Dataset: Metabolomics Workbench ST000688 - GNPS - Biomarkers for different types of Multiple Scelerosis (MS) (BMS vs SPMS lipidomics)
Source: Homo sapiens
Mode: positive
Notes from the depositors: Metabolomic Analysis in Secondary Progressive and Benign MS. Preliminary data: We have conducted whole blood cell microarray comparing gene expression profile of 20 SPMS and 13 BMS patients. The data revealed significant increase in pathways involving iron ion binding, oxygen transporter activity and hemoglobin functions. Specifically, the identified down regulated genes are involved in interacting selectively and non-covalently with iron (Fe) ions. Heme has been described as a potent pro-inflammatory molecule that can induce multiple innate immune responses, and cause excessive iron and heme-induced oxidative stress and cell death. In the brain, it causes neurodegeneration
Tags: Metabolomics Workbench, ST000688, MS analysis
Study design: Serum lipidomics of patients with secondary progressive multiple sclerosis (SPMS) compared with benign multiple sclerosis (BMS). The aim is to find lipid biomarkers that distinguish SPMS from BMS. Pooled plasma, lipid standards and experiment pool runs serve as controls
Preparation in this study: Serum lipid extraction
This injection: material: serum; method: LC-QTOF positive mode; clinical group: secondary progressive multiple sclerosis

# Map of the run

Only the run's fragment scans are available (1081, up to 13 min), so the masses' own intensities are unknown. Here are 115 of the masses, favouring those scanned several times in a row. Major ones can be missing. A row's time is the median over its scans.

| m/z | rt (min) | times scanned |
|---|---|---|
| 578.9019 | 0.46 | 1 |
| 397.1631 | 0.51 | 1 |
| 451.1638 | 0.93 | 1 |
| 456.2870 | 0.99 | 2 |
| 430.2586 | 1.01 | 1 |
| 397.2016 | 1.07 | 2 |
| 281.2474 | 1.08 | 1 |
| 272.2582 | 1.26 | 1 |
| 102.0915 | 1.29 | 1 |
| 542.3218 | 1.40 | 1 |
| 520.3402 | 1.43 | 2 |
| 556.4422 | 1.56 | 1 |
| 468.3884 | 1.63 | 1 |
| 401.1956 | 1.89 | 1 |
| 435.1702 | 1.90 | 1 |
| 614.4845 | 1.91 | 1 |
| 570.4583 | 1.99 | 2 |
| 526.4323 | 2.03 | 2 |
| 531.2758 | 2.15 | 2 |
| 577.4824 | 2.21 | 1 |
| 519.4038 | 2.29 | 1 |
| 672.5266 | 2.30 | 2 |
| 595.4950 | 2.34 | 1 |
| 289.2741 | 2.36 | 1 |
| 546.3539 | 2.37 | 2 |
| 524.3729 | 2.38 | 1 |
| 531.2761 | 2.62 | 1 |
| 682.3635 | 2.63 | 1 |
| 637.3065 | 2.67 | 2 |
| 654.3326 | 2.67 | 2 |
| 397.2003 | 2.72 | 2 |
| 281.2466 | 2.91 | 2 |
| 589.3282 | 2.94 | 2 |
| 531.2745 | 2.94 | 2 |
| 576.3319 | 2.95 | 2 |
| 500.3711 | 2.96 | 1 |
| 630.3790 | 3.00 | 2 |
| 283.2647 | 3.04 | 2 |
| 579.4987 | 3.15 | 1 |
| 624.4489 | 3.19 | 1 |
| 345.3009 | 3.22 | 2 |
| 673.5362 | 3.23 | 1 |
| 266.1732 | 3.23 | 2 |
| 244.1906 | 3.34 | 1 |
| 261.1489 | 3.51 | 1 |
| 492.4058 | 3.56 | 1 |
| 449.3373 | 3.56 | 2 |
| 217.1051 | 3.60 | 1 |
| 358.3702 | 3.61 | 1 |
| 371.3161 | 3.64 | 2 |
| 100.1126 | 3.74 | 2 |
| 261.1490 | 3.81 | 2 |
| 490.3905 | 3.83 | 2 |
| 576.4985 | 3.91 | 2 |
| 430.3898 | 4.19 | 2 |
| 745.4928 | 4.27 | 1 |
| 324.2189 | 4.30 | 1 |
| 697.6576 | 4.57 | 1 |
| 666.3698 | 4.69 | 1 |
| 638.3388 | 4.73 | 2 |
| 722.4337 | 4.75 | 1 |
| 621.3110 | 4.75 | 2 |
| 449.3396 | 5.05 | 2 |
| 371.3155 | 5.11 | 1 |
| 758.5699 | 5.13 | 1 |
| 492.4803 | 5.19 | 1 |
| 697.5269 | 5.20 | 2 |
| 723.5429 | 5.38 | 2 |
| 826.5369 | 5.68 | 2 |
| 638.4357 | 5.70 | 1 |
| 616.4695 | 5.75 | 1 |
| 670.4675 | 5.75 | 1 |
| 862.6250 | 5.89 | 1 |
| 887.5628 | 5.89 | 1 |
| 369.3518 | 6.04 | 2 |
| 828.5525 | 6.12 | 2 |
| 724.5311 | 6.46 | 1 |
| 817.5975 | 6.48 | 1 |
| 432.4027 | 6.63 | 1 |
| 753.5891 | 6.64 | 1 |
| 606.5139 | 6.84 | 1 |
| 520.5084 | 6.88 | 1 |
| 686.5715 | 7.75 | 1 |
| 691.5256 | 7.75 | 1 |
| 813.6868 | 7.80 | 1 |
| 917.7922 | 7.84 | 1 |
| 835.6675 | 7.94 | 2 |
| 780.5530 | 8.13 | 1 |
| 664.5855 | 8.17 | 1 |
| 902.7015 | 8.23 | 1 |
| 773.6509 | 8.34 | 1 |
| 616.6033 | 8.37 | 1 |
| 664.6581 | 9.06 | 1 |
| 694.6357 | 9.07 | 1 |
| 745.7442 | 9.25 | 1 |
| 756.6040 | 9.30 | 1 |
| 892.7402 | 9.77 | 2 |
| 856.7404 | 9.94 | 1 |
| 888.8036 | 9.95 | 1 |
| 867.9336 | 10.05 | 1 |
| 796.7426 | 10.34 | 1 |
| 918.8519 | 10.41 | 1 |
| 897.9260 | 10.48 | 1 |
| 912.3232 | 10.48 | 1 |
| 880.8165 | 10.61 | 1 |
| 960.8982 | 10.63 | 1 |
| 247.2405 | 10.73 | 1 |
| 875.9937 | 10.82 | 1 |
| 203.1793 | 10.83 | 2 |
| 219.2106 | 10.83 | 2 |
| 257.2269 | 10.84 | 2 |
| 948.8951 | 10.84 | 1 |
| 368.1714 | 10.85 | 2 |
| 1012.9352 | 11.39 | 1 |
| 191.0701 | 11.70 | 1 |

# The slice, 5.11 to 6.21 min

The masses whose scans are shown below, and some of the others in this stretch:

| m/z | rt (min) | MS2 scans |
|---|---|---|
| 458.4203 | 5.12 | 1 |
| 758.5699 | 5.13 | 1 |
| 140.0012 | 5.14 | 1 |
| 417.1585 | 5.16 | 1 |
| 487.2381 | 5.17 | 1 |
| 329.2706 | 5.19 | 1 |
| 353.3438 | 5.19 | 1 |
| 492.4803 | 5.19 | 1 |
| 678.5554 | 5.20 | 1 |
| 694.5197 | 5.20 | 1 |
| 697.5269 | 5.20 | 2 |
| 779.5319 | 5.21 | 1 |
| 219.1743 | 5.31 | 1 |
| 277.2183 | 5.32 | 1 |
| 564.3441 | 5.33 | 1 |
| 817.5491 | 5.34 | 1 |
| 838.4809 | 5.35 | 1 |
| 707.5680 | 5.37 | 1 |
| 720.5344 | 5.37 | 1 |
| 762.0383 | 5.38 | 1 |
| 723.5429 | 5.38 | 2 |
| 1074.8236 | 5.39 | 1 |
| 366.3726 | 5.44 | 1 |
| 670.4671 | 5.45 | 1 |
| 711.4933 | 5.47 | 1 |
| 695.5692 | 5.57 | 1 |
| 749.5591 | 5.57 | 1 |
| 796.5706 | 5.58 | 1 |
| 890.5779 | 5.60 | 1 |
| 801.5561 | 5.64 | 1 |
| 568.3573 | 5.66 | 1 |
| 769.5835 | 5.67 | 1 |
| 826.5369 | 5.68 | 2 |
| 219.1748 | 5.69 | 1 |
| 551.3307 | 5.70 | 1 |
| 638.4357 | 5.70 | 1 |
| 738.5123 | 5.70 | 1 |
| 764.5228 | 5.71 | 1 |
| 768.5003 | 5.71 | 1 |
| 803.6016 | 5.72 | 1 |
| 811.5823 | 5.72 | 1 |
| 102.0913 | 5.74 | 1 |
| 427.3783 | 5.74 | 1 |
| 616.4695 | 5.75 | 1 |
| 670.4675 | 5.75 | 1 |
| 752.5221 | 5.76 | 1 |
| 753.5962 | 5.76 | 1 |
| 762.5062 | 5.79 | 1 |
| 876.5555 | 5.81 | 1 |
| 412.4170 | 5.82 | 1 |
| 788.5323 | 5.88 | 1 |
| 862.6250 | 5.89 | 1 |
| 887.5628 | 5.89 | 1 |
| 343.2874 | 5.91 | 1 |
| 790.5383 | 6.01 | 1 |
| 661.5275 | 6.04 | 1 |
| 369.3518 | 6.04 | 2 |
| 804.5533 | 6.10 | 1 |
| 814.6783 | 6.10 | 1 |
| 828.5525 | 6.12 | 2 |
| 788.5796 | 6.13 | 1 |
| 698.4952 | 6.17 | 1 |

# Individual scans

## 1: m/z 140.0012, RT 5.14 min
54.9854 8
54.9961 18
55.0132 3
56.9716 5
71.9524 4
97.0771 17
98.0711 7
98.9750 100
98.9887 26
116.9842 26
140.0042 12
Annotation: Likely inorganic or metal-containing ion.

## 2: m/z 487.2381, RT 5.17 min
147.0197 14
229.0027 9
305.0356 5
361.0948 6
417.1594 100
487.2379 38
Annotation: C24H41O6P2+; most likely C24H40O6P2 as [M+H]+. No structure assigned.
Annotated peaks:
  147.0197 C5H8O3P+
  229.0027 C5H11O6P2+
  305.0356 C11H15O6P2+
  361.0948 C15H23O6P2+
  417.1594 C19H31O6P2+ (loss of C5H10)
  487.2379 precursor
Candidates for C24H40O6P2 [M+H]+, with the chance of each:
  0.20 CC(C)(C)COP1OCC2(CO1)COP(Oc1ccc(C(C)(C)C)cc1C(C)(C)C)OC2 (in silico)
  0.80 other

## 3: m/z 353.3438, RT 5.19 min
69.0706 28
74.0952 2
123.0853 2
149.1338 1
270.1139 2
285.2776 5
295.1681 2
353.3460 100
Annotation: By mass alone: 74.0952 C4H12N+, 69.0706 C5H9+. Formula candidates: C23H45O2+ 0.48. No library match.

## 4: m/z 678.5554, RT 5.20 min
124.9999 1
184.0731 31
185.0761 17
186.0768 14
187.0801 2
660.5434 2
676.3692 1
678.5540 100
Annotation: Formula candidates: C36H77N3O6P+ 0.49. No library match.

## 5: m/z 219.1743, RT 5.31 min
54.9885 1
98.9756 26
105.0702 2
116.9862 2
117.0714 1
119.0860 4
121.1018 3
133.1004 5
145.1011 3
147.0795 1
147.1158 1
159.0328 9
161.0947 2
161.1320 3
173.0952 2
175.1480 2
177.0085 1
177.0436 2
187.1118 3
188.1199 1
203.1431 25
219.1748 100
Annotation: Composition C15H23O+; not identified further.
Annotated peaks:
  105.0702 C8H9+
  117.0714 C9H9+
  119.0860 C9H11+
  121.1018 C9H13+ (loss of C6H10O)
  133.1004 C10H13+ (loss of C5H10O)
  145.1011 C11H13+ (loss of C4H10O)
  147.0795 C10H11O+ (loss of C5H12)
  147.1158 C11H15+ (loss of C4H8O)
  161.0947 C11H13O+ (loss of C4H10)
  161.1320 C12H17+ (loss of C3H6O)
  175.1480 C13H19+ (loss of C2H4O)
  203.1431 C14H19O+ (loss of CH4)
  219.1748 precursor

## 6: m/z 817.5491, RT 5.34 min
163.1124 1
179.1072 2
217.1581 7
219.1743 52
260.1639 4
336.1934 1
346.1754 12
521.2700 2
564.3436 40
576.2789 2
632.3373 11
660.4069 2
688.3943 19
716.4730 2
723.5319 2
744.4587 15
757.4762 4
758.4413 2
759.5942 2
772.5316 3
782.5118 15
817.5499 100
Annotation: C48H73N4O7+; most likely C48H69N3O7 as [M+NH4]+. No structure assigned. Class: Benzene and substituted derivatives.
Annotated peaks:
  217.1581 C15H21O+
  219.1743 C15H23O+
  260.1639 C16H22NO2+
  346.1754 C18H24N3O4+
  564.3436 C33H46N3O5+
  632.3373 C36H46N3O7+
  688.3943 C40H54N3O7+
  744.4587 C44H62N3O7+ (loss of C4H11N)
  757.4762 C46H65N2O7+ (loss of C2H8N2)
  772.5316 C47H70N3O6+ (loss of CH3NO)
  782.5118 C48H68N3O6+ (loss of H2O + NH3)
  817.5499 precursor
Candidates for C48H69N3O7 [M+NH4]+, with the chance of each:
  0.12 CC(C)(C)c1cc(Cn2c(=O)n(Cc3cc(C(C)(C)C)c(O)c(C(C)(C)C)c3)c(=O)n(C(O)c3cc(C(C)(C)C)c(O)c(C(C)(C)C)c3)c2=O)cc(C(C)(C)C)c1O (in silico)
  0.04 CC(C)(C)c1cc(Cn2c(=O)n(Cc3cc(C(C)(C)C)c(O)c(C(C)(C)C)c3)c(=O)n(Cc3cc(C(C)(C)C)c(O)c(C(C)(C)CO)c3)c2=O)cc(C(C)(C)C)c1O (in silico)
  0.84 other

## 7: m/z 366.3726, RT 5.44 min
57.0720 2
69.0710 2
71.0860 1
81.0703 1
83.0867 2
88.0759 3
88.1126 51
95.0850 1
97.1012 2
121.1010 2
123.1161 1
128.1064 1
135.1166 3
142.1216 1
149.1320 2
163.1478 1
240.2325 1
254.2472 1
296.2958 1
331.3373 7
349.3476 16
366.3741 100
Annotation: Tentatively N-pentylnonadec-9-enamide, CCCCCCCCCC=CCCCCCCCC(=O)NCCCCC or a related isomer (C24H47NO, [M+H]+).
Annotated peaks:
  69.0710 C5H9+
  83.0867 C6H11+
  88.0759 C4H10NO+
  88.1126 C5H14N+
  97.1012 C7H13+
  121.1010 C9H13+
  135.1166 C10H15+
  149.1320 C11H17+
  331.3373 C24H43+ (loss of H2O + NH3)
  349.3476 C24H45O+ (loss of NH3)
  366.3741 precursor
Candidates for C24H47NO [M+H]+, with the chance of each:
  0.15 N-pentylnonadec-9-enamide, CCCCCCCCCC=CCCCCCCCC(=O)NCCCCC
  0.85 other

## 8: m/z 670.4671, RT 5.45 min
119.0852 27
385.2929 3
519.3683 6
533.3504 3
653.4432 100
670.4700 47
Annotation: C40H64NO7+; most likely C40H60O7 as [M+NH4]+. No structure assigned.
Annotated peaks:
  119.0852 C9H11+
  519.3683 C31H51O6+
  653.4432 C40H61O7+ (loss of NH3)
  670.4700 precursor

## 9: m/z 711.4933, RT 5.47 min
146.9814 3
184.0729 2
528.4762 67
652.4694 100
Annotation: Tentative composition C42H67N2O7+. This ion alone may not settle the call.
Annotated peaks:
  528.4762 C35H62NO2+

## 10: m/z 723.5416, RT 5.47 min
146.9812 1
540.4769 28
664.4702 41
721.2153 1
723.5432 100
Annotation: Tentatively the lipid SM 34:2;O2 (C39H77N2O6P, [M+Na]+).
Annotated peaks:
  664.4702 C36H68NNaO6P+ (loss of C3H9N)
  723.5432 precursor

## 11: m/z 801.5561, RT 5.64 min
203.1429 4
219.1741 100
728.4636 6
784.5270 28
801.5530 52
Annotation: Tentatively Irganox 3114, CC(C)(C)c1cc(Cn2c(=O)n(Cc3cc(C(C)(C)C)c(O)c(C(C)(C)C)c3)c(=O)n(Cc3cc(C(C)(C)C)c(O)c(C(C)(C)C)c3)c2=O)cc(C(C)(C)C)c1O (C48H69N3O6, [M+NH4]+). Class: Benzene and substituted derivatives.
Annotated peaks:
  203.1429 C14H19O+
  219.1741 C15H23O+
  728.4636 C44H62N3O6+ (loss of C4H11N)
  784.5270 C48H70N3O6+ (loss of NH3)
  801.5530 precursor
Candidates for C48H69N3O6 [M+NH4]+, with the chance of each:
  0.66 Irganox 3114, CC(C)(C)c1cc(Cn2c(=O)n(Cc3cc(C(C)(C)C)c(O)c(C(C)(C)C)c3)c(=O)n(Cc3cc(C(C)(C)C)c(O)c(C(C)(C)C)c3)c2=O)cc(C(C)(C)C)c1O
  0.34 other

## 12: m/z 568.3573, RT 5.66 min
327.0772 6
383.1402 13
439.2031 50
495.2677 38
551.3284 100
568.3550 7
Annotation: C34H51NO4P+; most likely C34H47O4P as [M+NH4]+. No structure assigned.
Annotated peaks:
  327.0772 C18H16O4P+
  383.1402 C22H24O4P+
  439.2031 C26H32O4P+
  495.2677 C30H40O4P+ (loss of C4H11N)
  551.3284 C34H48O4P+ (loss of NH3)
  568.3550 precursor
Candidates for C34H47O4P [M+NH4]+, with the chance of each:
  0.22 bis(2,4-ditert-butylphenyl) phenyl phosphate, CC(C)(C)c1ccc(OP(=O)(Oc2ccccc2)Oc2ccc(C(C)(C)C)cc2C(C)(C)C)c(C(C)(C)C)c1
  0.12 CC(C)(C)c1ccc(OP(=O)(Oc2ccc(C(C)(C)C)cc2)Oc2ccc(C(C)(C)C)cc2C(C)(C)C)cc1 (in silico)
  0.66 other

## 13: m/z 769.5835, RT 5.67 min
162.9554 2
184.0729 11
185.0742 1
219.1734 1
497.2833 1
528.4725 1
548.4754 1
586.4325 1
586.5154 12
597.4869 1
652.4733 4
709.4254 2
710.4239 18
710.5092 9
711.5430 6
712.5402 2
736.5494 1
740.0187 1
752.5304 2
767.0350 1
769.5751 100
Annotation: Tentative composition C41H83N2NaO7P+. This ion alone may not settle the call.
Annotated peaks:
  528.4725 C33H63NNaO2+
  652.4733 C35H68NNaO6P+
  710.5092 C38H74NNaO7P+ (loss of C3H9N)
  769.5751 precursor

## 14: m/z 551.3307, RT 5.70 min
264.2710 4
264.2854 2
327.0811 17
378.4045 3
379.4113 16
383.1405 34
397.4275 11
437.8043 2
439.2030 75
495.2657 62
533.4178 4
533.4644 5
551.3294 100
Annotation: Comes out with scan 12, and together they fit one molecule, C34H47O4P, as [M+NH4]+ there and [M+H]+ here. The ion is then C34H48O4P+.
Annotated peaks:
  327.0811 C18H16O4P+
  383.1405 C22H24O4P+
  439.2030 C26H32O4P+
  495.2657 C30H40O4P+ (loss of C4H8)
  551.3294 precursor
Candidates for C34H47O4P [M+H]+, with the chance of each:
  0.44 bis(2,4-ditert-butylphenyl) phenyl phosphate, CC(C)(C)c1ccc(OP(=O)(Oc2ccccc2)Oc2ccc(C(C)(C)C)cc2C(C)(C)C)c(C(C)(C)C)c1
  0.56 other

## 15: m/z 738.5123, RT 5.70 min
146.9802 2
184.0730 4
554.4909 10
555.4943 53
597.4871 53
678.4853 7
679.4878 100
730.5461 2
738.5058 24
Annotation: Tentatively the lipid PE 36:5 (C41H72NO8P, [M+H]+).
Annotated peaks:
  554.4909 C37H64NO2+
  597.4871 C39H65O4+
  678.4853 C39H69NO6P+ (loss of C2H4O2)
  738.5058 precursor

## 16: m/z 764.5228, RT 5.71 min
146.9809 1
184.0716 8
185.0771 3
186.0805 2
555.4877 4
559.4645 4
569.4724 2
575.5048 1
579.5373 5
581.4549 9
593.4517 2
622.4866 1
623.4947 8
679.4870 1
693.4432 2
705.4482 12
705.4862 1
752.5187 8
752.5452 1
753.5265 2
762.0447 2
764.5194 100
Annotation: C41H76NNaO8P+; most likely C41H76NO8P as [M+Na]+. No structure assigned. Class: Glycerophospholipids.
Annotated peaks:
  146.9809 C2H5NaO4P+
  693.4432 C37H67NaO8P+ (loss of C4H9N)
  705.4482 C38H67NaO8P+ (loss of C3H9N)
  764.5194 precursor

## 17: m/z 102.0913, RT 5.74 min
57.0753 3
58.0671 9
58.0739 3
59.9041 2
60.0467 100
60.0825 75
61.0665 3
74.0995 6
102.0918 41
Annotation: Tentative composition C5H12NO+.

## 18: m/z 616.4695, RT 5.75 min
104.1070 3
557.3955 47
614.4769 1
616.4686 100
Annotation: Tentatively the lipid LPC O-24:0 (C32H68NO6P, [M+Na]+). This scan alone may not settle the call.
Annotated peaks:
  104.1070 C5H14NO+
  557.3955 C29H59NaO6P+ (loss of C3H9N)
  616.4686 precursor

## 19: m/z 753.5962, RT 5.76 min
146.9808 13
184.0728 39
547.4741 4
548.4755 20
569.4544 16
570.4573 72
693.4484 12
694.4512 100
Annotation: Tentative composition C43H82N2O6P+. This scan alone may not settle the call.

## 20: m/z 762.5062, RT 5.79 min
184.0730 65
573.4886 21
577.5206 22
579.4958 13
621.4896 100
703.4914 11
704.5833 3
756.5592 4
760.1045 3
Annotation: Composition C43H73NO8P+; not identified further. This scan alone may not settle the call.
Annotated peaks:
  184.0730 C5H15NO4P+
  573.4886 C37H65O4+
  577.5206 C37H69O4+
  579.4958 C36H67O5+
  621.4896 C41H65O4+

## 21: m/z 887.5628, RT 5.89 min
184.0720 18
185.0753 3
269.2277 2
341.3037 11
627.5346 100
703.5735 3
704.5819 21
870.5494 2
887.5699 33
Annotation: Tentatively the lipid PI 38:4 (C47H83O13P, [M+H]+).
Annotated peaks:
  341.3037 C21H41O3+
  627.5346 C41H71O4+
  887.5699 precursor

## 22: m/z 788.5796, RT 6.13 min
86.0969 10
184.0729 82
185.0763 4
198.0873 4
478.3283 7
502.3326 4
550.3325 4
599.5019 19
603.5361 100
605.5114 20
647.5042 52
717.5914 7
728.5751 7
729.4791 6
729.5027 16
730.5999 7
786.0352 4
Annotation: Precursor loses C3H9N to 729.5027. By mass alone: 86.0969 C5H12N+. No formula scored well. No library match.

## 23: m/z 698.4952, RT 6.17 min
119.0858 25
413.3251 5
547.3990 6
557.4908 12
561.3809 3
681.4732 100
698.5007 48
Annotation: Tentative composition C42H68NO7+.
Annotated peaks:
  119.0858 C9H11+
  413.3251 C24H45O5+
  547.3990 C33H55O6+
  557.4908 C37H65O3+
  681.4732 C42H65O7+ (loss of NH3)
  698.5007 precursor
Candidates for C42H64O7 [M+NH4]+, with the chance of each:
  0.14 CCCCCCCCCCCCCCCCCC(=O)OCC(O)C1OC(c2ccc(C)c(C)c2)OC2COC(c3ccc(C)c(C)c3)OC21
  0.86 other

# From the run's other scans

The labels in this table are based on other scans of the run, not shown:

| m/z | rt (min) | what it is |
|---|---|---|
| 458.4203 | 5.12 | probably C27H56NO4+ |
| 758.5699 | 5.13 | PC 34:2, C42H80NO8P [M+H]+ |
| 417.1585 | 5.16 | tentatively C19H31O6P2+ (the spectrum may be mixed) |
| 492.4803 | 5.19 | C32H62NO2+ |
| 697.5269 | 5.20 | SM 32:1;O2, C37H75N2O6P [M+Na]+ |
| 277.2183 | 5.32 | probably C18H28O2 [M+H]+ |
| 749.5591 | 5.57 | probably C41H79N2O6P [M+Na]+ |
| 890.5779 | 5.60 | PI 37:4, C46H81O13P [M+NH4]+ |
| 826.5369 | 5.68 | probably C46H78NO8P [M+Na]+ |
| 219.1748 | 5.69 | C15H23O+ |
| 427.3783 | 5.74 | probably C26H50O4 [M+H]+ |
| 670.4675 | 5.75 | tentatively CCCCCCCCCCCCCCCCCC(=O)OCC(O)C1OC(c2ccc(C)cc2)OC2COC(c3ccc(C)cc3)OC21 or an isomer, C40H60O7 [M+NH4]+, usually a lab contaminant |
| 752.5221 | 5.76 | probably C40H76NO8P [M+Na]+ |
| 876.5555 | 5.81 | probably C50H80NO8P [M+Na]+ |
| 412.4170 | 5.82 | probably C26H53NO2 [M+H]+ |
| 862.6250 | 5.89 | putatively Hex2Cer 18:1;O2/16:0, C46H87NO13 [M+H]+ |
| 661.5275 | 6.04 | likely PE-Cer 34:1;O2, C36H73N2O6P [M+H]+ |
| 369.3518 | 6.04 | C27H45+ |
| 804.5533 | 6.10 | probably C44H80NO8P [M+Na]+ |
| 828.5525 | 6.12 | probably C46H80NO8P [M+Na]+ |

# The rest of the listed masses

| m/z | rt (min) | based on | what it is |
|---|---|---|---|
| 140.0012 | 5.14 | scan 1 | probably an inorganic or metal-containing ion |
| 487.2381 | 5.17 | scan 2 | probably C24H40O6P2 [M+H]+ |
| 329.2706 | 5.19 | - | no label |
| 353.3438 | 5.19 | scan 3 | no label |
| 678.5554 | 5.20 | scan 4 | no label |
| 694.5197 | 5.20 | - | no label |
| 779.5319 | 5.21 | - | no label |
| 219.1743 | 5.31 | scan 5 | C15H23O+ |
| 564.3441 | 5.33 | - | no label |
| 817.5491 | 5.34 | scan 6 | probably C48H69N3O7 [M+NH4]+ |
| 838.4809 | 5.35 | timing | probably [M+K]+ of the molecule that gives 817.5491 (C48H69N3O7) |
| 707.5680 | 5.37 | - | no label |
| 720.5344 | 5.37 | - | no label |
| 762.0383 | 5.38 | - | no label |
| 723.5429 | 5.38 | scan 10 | tentatively SM 34:2;O2, C39H77N2O6P [M+Na]+ |
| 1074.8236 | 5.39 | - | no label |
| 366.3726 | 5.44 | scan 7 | tentatively N-pentylnonadec-9-enamide or an isomer, C24H47NO [M+H]+ |
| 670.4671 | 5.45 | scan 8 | probably C40H60O7 [M+NH4]+ |
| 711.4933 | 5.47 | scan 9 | tentatively C42H67N2O7+ |
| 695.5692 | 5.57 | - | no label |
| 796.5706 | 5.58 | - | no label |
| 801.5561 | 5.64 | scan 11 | tentatively Irganox 3114, C48H69N3O6 [M+NH4]+, usually a lab contaminant |
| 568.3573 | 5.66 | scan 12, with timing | probably [M+NH4]+ of the molecule that gives 551.3307 (C34H47O4P) |
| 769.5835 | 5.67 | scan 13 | tentatively C41H83N2NaO7P+ |
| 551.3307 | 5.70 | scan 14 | probably C34H47O4P [M+H]+ |
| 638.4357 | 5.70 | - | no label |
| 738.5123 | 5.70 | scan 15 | tentatively PE 36:5, C41H72NO8P [M+H]+ |
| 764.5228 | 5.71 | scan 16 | probably C41H76NO8P [M+Na]+ |
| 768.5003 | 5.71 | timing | probably [M+K]+ of the molecule that gives 752.5221 (C40H76NO8P) |
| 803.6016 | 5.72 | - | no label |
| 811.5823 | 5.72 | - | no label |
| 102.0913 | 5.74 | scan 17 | tentatively C5H12NO+ |
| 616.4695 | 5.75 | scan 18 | tentatively LPC O-24:0, C32H68NO6P [M+Na]+ |
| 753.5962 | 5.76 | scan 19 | tentatively C43H82N2O6P+ |
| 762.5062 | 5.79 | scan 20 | probably C43H73NO8P+ |
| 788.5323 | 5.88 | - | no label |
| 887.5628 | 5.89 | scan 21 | tentatively PI 38:4, C47H83O13P [M+H]+ |
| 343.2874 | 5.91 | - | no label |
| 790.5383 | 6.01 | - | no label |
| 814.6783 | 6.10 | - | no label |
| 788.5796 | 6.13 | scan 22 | no label |
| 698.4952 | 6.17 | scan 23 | tentatively C42H68NO7+ |

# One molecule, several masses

- At 5.34 min, 2 masses probably come from one molecule, C48H69N3O7: 817.5491 [M+NH4]+ and 838.4809 [M+K]+.
- At 5.70 min, 2 masses probably come from one molecule, C34H47O4P: 551.3307 [M+H]+ and 568.3573 [M+NH4]+.
- At 5.76 min, 2 masses probably come from one molecule, C40H76NO8P: 752.5221 [M+Na]+ and 768.5003 [M+K]+.